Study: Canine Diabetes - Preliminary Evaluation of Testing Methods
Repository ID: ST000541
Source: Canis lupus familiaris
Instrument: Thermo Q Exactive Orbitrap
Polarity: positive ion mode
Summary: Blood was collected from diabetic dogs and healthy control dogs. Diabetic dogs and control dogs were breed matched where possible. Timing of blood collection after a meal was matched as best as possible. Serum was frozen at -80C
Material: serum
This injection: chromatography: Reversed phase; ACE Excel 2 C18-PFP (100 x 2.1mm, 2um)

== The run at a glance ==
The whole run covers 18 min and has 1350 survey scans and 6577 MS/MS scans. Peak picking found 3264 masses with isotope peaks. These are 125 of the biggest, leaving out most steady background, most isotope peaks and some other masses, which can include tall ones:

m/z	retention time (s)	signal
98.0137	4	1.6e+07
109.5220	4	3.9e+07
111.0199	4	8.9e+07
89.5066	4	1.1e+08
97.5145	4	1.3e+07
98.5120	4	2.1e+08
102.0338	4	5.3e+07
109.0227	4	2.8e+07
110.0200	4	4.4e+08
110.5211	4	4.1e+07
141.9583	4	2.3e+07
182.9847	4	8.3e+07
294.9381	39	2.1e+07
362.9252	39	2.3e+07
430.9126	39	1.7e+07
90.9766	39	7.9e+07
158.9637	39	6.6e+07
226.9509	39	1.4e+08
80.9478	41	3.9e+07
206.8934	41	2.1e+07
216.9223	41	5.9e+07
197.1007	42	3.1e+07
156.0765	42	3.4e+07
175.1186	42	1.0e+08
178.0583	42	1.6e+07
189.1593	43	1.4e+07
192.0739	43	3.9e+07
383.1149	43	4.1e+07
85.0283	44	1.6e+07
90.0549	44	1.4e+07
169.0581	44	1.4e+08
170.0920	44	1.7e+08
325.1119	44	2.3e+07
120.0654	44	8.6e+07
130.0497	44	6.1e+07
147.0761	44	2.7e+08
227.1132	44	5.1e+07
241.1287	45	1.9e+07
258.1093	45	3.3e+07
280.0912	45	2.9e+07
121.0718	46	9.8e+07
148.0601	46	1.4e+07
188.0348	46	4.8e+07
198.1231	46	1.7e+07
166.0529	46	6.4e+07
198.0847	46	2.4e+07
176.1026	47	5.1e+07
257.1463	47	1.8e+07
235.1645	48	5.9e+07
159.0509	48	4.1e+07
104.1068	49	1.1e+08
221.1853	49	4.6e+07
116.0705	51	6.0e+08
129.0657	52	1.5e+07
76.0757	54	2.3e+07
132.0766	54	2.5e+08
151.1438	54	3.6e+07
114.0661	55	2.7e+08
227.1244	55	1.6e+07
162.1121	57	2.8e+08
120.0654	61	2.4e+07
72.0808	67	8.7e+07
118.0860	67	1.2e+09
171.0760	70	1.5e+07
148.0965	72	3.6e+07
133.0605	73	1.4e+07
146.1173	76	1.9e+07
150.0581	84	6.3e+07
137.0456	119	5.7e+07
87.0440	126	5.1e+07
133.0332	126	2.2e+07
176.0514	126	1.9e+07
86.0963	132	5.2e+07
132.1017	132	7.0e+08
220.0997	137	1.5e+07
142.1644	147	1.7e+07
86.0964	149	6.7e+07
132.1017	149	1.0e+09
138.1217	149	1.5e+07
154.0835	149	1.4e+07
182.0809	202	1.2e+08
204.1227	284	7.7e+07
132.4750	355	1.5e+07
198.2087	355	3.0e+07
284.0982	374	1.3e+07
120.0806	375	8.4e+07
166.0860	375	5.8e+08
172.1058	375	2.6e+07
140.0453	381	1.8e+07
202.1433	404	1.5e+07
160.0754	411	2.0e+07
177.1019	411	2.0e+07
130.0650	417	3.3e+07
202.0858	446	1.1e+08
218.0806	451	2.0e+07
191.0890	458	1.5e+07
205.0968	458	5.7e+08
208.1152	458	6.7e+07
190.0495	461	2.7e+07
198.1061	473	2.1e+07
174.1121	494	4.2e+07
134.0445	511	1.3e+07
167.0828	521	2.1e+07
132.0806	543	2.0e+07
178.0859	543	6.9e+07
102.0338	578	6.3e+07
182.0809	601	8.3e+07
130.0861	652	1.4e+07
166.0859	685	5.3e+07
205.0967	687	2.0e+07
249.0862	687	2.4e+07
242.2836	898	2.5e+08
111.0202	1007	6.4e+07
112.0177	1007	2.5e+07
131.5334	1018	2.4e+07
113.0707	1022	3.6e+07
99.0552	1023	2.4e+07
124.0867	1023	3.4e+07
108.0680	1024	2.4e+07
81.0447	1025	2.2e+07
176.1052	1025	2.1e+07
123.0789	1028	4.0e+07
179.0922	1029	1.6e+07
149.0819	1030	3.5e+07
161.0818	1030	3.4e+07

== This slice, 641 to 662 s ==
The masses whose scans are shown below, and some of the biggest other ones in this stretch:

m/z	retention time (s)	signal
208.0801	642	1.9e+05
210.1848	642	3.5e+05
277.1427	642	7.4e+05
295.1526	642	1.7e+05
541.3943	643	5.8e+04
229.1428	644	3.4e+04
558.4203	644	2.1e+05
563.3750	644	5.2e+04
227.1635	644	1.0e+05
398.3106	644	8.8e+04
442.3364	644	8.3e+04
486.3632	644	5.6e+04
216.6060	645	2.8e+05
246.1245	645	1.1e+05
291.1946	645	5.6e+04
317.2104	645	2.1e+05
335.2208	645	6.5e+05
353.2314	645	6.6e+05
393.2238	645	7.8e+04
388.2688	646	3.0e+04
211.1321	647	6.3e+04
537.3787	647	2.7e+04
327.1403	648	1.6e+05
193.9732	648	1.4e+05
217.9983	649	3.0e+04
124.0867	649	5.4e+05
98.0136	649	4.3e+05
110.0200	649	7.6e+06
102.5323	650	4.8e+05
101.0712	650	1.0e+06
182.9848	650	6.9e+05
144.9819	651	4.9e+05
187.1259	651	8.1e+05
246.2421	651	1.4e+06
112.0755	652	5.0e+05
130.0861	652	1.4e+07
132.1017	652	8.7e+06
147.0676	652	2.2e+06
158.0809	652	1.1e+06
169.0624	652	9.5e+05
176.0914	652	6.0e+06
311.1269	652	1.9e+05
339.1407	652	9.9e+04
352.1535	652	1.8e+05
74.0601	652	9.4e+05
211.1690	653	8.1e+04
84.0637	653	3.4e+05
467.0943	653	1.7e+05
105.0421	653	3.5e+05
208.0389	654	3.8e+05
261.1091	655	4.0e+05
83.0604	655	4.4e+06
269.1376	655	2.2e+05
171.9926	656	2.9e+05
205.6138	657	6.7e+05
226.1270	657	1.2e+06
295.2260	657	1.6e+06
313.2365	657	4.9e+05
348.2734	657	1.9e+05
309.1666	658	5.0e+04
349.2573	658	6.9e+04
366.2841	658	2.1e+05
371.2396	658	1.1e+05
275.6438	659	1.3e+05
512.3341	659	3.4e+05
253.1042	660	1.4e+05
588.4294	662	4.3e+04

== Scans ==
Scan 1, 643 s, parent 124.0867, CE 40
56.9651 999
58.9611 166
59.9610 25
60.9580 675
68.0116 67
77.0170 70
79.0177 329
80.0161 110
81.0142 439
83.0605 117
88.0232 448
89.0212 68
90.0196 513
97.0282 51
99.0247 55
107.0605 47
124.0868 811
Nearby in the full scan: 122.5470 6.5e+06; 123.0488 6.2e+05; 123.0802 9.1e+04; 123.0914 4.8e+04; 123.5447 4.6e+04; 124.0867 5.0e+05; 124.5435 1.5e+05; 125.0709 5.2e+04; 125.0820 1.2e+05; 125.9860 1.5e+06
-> The ion is C6H10N3+. May be an in-source fragment. Some main peaks are unassigned, so the spectrum may be mixed.

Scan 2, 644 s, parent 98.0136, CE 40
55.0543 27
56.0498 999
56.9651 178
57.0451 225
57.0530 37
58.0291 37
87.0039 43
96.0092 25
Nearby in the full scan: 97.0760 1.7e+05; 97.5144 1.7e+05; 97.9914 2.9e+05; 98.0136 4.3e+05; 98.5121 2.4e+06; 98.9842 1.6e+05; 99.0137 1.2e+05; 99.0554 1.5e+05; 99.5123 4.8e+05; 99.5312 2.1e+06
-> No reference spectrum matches. No formula scored well. The spectrum may be mixed.

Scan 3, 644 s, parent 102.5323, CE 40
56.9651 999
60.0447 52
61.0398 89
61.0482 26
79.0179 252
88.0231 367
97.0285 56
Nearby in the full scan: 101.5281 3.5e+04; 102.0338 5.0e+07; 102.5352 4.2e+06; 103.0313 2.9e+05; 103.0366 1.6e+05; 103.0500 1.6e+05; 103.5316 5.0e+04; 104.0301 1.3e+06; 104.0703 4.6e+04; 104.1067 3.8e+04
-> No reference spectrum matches. No formula scored well. The spectrum may be mixed.

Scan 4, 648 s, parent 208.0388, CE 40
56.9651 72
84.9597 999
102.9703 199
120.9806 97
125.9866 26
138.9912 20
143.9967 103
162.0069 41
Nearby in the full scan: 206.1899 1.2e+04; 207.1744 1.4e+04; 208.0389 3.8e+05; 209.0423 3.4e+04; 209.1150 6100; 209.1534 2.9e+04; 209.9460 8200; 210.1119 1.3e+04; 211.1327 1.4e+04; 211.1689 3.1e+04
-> Likely inorganic or metal-containing ion.

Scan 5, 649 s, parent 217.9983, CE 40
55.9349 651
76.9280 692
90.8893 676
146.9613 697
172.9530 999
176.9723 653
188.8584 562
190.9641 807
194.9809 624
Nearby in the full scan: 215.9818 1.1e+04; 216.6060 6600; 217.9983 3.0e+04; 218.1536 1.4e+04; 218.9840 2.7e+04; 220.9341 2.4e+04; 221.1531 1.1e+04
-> Likely inorganic or metal-containing ion.

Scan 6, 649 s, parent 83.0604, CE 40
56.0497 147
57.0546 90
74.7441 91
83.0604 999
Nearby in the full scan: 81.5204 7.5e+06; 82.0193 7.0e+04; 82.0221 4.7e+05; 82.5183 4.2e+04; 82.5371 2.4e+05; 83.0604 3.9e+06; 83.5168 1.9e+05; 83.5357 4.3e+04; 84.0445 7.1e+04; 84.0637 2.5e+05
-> The ion is C4H7N2+. This scan alone may not settle the call.

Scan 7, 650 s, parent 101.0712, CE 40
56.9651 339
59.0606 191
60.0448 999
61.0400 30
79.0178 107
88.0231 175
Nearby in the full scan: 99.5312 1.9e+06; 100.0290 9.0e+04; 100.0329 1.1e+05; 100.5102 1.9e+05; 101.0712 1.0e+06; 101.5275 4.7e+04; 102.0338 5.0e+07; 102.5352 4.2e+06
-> Ion formula probably C4H9N2O+.
Annotated peaks: 59.0606: C2H7N2+ loss of C2H2O; 60.0448: C2H6NO+ loss of C2H3N

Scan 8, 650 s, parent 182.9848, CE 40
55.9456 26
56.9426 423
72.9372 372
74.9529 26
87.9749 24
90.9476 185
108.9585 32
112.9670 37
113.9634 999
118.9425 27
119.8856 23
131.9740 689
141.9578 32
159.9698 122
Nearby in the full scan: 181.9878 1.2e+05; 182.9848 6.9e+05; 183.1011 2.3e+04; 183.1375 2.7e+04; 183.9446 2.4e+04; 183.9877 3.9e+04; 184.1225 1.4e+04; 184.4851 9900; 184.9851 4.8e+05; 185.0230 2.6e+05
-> Likely inorganic or metal-containing ion.

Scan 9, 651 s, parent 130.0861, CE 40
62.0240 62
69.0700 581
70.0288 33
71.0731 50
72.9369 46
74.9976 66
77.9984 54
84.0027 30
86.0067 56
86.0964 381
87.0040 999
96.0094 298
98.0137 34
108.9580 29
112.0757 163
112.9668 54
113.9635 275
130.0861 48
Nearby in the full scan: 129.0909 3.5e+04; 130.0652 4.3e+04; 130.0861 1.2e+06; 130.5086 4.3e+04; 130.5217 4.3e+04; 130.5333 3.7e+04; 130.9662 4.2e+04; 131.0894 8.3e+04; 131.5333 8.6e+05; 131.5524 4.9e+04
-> Likely formula C6H11NO2 ([M+H]+, ion C6H12NO2+). Some main peaks are unassigned, so the spectrum may be mixed.

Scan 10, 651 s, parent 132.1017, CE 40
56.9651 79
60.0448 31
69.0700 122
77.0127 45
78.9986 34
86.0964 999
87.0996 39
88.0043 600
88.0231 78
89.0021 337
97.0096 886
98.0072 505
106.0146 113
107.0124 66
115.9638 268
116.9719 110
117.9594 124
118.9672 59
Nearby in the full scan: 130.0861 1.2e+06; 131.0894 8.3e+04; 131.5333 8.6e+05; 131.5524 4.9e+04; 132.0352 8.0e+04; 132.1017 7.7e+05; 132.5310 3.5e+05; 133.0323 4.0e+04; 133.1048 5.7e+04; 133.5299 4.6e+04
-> Likely formula C6H13NO2 ([M+H]+, ion C6H14NO2+). Some main peaks are unassigned, so the spectrum may be mixed. The spectrum may be mixed.

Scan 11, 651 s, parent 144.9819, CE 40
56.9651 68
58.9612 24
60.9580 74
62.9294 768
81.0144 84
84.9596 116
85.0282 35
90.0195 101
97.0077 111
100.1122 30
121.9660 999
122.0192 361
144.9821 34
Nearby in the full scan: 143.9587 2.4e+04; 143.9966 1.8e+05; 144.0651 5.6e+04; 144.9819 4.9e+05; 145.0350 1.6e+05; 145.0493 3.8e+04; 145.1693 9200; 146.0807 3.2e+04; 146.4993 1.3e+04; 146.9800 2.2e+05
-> Likely inorganic or metal-containing ion.

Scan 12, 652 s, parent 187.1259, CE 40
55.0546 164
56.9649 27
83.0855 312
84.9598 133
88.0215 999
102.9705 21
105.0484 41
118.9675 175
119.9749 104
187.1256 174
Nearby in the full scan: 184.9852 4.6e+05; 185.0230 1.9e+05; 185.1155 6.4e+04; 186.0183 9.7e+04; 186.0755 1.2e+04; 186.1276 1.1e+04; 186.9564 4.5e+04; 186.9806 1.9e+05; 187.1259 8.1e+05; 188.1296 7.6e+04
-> [M+H]+ of C9H18N2S, probably 3-cyclohexyl-1,1-dimethylthiourea, CN(C)C(=S)NC1CCCCC1.
Candidates for C9H18N2S [M+H]+, with the chance of each: 3-cyclohexyl-1,1-dimethylthiourea, CN(C)C(=S)NC1CCCCC1 (0.72); none of these (0.28)
Annotated peaks: 55.0546: C4H7+; 83.0855: C6H11+ (*C1CCCCC1); 88.0215: C3H6NS+ loss of C6H13N; 105.0484: C3H9N2S+ loss of C6H10; 187.1256: C9H19N2S+ (precursor)

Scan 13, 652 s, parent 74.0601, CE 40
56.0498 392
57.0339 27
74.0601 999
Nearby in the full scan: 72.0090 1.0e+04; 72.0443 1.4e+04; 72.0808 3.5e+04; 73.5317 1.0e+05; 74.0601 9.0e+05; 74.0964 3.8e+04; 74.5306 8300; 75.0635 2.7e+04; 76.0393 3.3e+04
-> Tentatively Aminoacetone, CC(=O)CN (C3H7NO, [M+H]+).
Candidates for C3H7NO [M+H]+, with the chance of each: Aminoacetone, CC(=O)CN (0.52); none of these (0.48)
Annotated peaks: 56.0498: C3H6N+ loss of H2O; 57.0339: C3H5O+ loss of NH3; 74.0601: C3H8NO+ (precursor)

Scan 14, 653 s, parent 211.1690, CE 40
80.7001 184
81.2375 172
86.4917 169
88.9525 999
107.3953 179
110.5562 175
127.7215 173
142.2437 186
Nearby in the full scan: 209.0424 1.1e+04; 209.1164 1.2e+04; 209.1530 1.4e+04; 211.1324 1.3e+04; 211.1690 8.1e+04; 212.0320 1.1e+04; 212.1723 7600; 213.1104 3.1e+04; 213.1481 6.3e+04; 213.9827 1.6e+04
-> Ion formula probably C13H23O2+. This scan alone may not settle the call. Some main peaks are unassigned, so the spectrum may be mixed.

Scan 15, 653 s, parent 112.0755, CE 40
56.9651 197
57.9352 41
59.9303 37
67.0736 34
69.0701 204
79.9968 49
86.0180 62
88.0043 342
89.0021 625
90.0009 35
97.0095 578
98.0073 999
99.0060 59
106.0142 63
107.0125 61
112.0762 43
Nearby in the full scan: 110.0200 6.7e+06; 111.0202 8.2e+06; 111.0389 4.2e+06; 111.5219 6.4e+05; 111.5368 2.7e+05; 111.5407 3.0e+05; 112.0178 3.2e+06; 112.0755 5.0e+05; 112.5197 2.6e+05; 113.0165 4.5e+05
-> Comes out with scan 9, which has this ion among its fragments, so it may be a piece formed before the scan. From this scan alone: The ion is C6H10NO+. May be an in-source fragment. Some main peaks are unassigned, so the spectrum may be mixed. The spectrum may be mixed.

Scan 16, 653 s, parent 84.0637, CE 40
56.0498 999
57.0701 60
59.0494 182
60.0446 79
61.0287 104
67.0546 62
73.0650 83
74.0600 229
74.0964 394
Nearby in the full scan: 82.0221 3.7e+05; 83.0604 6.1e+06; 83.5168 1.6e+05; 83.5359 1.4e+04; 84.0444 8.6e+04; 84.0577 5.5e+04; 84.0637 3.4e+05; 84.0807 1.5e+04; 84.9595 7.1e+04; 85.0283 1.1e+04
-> Likely formula C4H6N2 ([M+H]+, ion C4H7N2+). What was isolated is the M+1 isotope of that ion.

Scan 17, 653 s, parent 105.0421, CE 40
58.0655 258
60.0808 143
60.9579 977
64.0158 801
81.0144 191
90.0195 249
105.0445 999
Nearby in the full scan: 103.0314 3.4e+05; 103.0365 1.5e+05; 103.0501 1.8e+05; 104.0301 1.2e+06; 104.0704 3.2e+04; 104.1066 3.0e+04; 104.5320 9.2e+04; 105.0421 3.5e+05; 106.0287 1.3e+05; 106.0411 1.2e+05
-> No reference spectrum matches. No formula scored well.

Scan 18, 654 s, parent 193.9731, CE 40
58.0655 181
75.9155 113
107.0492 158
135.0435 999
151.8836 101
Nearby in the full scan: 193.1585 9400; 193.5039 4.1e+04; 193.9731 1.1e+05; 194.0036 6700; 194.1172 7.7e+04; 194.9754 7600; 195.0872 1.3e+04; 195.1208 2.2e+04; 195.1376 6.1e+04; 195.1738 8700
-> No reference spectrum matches. No formula scored well. The spectrum may be mixed.

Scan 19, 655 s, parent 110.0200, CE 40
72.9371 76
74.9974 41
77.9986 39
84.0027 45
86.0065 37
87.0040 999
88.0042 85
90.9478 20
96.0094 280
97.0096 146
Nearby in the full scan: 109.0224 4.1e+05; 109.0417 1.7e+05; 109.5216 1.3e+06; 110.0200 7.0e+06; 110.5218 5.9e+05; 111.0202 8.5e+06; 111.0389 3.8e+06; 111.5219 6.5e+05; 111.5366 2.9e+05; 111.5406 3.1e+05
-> Likely inorganic or metal-containing ion. This scan alone may not settle the call.

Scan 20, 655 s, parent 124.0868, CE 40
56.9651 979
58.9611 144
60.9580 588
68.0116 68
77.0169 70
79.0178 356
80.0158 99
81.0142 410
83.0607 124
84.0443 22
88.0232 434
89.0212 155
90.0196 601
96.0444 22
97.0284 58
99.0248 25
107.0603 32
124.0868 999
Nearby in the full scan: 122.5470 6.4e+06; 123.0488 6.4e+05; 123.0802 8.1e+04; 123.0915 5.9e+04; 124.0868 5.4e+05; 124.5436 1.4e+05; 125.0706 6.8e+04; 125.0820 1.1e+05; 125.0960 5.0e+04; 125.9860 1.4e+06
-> Ion formula probably C6H10N3+. Another ion of the same compound would help confirm this. Some main peaks are unassigned, so the spectrum may be mixed.

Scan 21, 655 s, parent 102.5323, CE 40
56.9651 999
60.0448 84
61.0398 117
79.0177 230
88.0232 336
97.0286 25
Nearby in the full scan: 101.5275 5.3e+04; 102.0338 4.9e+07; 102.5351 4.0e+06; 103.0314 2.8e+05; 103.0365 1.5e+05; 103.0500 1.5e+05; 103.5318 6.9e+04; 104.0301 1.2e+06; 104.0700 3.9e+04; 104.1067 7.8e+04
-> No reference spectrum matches. No formula scored well. The spectrum may be mixed.

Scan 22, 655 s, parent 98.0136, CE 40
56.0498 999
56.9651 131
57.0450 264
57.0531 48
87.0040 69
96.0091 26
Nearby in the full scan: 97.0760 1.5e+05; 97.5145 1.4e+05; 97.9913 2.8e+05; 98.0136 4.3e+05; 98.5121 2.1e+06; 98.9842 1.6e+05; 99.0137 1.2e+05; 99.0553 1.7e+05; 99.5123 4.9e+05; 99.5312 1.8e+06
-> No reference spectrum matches. No formula scored well. The spectrum may be mixed.

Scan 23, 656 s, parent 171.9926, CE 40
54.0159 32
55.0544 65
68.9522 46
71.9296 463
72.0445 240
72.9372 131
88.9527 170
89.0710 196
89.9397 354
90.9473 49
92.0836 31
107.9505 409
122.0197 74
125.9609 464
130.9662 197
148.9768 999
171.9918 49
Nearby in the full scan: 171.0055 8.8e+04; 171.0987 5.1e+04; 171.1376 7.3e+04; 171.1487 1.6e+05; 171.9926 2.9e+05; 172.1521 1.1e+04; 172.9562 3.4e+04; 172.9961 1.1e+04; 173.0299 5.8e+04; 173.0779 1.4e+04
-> Likely inorganic or metal-containing ion.

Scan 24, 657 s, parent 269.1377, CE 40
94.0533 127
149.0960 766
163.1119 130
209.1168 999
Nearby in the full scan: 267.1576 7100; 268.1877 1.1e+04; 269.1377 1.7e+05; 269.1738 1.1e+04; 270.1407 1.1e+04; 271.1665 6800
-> Ion formula probably C14H21O5+.
Annotated peaks: 149.0960: C10H13O+; 163.1119: C11H15O+; 209.1168: C12H17O3+ loss of C2H4O2

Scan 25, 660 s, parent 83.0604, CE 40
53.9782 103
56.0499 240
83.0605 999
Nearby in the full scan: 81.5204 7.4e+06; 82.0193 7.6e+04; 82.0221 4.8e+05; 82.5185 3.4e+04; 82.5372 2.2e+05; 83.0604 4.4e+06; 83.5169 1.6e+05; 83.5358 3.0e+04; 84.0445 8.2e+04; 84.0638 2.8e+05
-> Likely formula C4H6N2 ([M+H]+, ion C4H7N2+). This scan alone may not settle the call.
Candidates for C4H6N2 [M+H]+, with the chance of each: Fomepizole, Cc1cn[nH]c1 (0.34); 4-methylimidazole, Cc1cnc[nH]1 (0.06); none of these (0.60)
Annotated peaks: 56.0499: C3H6N+ loss of HCN; 83.0605: C4H7N2+ (precursor)

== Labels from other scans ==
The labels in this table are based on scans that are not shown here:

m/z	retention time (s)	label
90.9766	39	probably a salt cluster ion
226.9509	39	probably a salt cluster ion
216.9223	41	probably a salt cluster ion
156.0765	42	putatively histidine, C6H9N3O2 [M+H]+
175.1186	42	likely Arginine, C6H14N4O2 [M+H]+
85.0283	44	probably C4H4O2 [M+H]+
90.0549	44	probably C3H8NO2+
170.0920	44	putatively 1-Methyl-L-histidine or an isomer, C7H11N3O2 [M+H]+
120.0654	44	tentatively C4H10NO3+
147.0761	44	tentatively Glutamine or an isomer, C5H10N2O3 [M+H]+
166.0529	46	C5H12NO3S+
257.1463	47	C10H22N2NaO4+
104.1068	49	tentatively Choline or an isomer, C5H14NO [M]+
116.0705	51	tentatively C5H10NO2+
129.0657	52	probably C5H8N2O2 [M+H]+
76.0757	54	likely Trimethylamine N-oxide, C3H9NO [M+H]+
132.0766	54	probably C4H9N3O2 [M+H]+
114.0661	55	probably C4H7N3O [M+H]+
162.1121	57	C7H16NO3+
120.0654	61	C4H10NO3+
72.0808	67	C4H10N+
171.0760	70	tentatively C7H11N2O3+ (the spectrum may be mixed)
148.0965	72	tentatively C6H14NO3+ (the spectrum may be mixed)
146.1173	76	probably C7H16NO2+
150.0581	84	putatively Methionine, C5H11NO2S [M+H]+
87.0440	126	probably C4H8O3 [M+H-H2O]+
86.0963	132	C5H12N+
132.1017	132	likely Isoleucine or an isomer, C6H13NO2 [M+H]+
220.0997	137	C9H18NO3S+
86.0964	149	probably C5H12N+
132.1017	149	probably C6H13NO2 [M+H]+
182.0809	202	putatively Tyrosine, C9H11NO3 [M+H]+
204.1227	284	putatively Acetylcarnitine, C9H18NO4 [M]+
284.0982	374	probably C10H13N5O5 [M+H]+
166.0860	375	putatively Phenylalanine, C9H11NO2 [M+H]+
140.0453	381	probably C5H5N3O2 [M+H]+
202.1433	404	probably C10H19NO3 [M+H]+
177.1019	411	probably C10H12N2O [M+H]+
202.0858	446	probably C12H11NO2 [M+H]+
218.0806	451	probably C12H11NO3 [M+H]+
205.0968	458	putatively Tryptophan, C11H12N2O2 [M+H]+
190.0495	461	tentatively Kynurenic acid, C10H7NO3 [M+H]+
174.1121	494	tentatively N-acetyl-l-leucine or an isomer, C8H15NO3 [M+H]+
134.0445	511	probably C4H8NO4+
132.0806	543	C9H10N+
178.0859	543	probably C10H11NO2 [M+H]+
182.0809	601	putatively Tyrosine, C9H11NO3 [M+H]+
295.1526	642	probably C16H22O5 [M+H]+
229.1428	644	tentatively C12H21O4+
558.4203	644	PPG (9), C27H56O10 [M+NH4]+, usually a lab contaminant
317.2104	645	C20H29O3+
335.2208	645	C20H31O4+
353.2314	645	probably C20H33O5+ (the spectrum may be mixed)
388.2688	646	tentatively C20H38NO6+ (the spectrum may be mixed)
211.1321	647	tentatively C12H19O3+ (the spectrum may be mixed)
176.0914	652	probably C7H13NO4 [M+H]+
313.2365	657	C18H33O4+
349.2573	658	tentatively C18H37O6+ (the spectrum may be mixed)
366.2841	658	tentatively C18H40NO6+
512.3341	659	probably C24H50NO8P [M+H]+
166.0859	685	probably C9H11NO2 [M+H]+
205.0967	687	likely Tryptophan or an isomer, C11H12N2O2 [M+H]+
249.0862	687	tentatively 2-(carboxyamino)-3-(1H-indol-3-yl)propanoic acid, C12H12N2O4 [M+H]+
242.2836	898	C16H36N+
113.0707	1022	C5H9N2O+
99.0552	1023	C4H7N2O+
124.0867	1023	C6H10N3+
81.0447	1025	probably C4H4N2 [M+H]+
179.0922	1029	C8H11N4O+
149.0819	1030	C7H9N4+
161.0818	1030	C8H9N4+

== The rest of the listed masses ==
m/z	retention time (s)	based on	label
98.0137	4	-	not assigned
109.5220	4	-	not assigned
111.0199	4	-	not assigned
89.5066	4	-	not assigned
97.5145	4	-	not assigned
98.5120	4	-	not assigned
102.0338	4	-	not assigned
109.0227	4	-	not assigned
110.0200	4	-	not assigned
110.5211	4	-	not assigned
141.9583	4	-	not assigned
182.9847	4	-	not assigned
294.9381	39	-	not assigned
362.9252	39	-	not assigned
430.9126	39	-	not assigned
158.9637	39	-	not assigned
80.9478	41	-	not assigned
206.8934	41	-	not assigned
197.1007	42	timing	probably [M+Na]+ of the molecule that gives 175.1186 (likely Arginine)
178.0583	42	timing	probably [M+Na]+ of the molecule that gives 156.0765 (putatively histidine)
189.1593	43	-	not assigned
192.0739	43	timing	probably [M+Na]+ of the molecule that gives 170.0920 (putatively 1-Methyl-L-histidine or an isomer)
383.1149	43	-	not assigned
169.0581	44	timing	probably [M+Na]+ of the molecule that gives 147.0761 (tentatively Glutamine or an isomer)
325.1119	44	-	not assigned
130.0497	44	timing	probably [M+H-NH3]+ of the molecule that gives 147.0761 (tentatively Glutamine or an isomer)
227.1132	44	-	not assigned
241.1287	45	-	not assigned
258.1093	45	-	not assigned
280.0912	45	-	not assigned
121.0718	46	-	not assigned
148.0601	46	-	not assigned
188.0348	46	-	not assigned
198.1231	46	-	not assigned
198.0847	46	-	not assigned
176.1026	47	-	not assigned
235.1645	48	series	likely an ethoxylated polymer, one of a series with steps of C2H4O
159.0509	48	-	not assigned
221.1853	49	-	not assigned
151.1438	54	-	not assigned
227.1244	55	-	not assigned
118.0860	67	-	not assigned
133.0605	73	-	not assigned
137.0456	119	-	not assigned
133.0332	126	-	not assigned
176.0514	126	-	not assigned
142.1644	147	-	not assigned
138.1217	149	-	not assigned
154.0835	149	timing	probably [M+Na]+ of the molecule that gives 132.1017 (C6H13NO2)
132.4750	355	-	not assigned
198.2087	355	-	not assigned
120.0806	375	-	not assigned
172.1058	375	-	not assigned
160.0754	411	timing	probably [M+H-NH3]+ of the molecule that gives 177.1019 (C10H12N2O)
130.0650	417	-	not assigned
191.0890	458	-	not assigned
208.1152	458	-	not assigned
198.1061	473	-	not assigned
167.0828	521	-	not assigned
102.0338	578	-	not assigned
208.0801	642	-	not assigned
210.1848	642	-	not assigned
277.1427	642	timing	probably [M+H-H2O]+ of the molecule that gives 295.1526 (C16H22O5)
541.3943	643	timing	probably [M+H]+ of the molecule that gives 558.4203 (PPG (9)), usually a lab contaminant
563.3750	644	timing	probably [M+Na]+ of the molecule that gives 558.4203 (PPG (9)), usually a lab contaminant
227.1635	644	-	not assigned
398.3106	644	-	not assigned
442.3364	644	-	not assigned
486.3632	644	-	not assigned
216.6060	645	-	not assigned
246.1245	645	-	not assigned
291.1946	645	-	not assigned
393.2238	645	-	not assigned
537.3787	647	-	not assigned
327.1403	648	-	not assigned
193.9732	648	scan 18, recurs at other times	not assigned (perhaps background, or a peak's tail)
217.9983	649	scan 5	probably an inorganic or metal-containing ion
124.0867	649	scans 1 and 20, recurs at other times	probably C6H10N3+ (the spectrum may be mixed) (perhaps background, or a peak's tail)
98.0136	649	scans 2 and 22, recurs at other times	not assigned (perhaps background, or a peak's tail)
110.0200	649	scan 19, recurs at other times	probably an inorganic or metal-containing ion (perhaps background, or a peak's tail)
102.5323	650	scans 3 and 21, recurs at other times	not assigned (perhaps background, or a peak's tail)
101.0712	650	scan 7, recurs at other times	tentatively C4H9N2O+ (perhaps background, or a peak's tail)
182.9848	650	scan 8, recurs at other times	probably an inorganic or metal-containing ion (perhaps background, or a peak's tail)
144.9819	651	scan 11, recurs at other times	probably an inorganic or metal-containing ion (perhaps background, or a peak's tail)
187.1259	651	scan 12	likely 3-cyclohexyl-1,1-dimethylthiourea, C9H18N2S [M+H]+
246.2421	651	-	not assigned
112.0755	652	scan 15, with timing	C6H10NO+, probably an in-source fragment of the molecule that gives 130.0861 (C6H11NO2)
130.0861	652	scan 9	probably C6H11NO2 [M+H]+ (the spectrum may be mixed)
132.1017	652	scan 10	probably C6H13NO2 [M+H]+ (the spectrum may be mixed)
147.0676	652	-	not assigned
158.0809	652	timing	probably [M+H-H2O]+ of the molecule that gives 176.0914 (C7H13NO4)
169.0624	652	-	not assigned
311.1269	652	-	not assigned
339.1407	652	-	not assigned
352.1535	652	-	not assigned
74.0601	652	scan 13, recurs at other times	tentatively Aminoacetone, C3H7NO [M+H]+ (perhaps background, or a peak's tail)
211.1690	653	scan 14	tentatively C13H23O2+ (the spectrum may be mixed)
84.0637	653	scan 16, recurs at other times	perhaps an isotope peak of C4H7N2+ (perhaps background, or a peak's tail)
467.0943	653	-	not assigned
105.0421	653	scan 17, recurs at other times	not assigned (perhaps background, or a peak's tail)
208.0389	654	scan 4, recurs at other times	probably an inorganic or metal-containing ion (perhaps background, or a peak's tail)
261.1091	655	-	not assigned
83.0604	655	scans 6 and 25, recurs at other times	probably C4H6N2 [M+H]+ (perhaps background, or a peak's tail)
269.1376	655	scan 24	tentatively C14H21O5+
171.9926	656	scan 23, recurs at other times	probably an inorganic or metal-containing ion (perhaps background, or a peak's tail)
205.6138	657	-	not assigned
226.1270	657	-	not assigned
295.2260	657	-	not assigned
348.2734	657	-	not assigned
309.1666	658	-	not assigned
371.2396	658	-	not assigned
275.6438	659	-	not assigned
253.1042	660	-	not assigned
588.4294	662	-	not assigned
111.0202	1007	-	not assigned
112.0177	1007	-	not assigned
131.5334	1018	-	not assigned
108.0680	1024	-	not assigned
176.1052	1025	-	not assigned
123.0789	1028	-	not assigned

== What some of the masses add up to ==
- At 42 s, 2 masses probably come from one molecule, likely Arginine (C6H14N4O2): 175.1186 [M+H]+ and 197.1007 [M+Na]+.
- At 42 s, 2 masses probably come from one molecule, putatively histidine (C6H9N3O2): 156.0765 [M+H]+ and 178.0583 [M+Na]+.
- At 44 s, 2 masses probably come from one molecule, putatively 1-Methyl-L-histidine or an isomer (C7H11N3O2): 170.0920 [M+H]+ and 192.0739 [M+Na]+.
- At 44 s, 3 masses probably come from one molecule, tentatively Glutamine or an isomer (C5H10N2O3): 147.0761 [M+H]+, 169.0581 [M+Na]+ and 130.0497 [M+H-NH3]+.
- At 149 s, 2 masses probably come from one molecule, C6H13NO2: 132.1017 [M+H]+ and 154.0835 [M+Na]+.
- At 411 s, 2 masses probably come from one molecule, C10H12N2O: 177.1019 [M+H]+ and 160.0754 [M+H-NH3]+.
- At 642 s, 2 masses probably come from one molecule, C16H22O5: 295.1526 [M+H]+ and 277.1427 [M+H-H2O]+.
- At 644 s, 3 masses probably come from one molecule, PPG (9) (C27H56O10), usually a lab contaminant: 558.4203 [M+NH4]+, 541.3943 [M+H]+ and 563.3750 [M+Na]+.
- At 652 s, 2 masses probably come from one molecule, C6H11NO2: 130.0861 [M+H]+ and 112.0755 fragment.
- At 652 s, 2 masses probably come from one molecule, C7H13NO4: 176.0914 [M+H]+ and 158.0809 [M+H-H2O]+.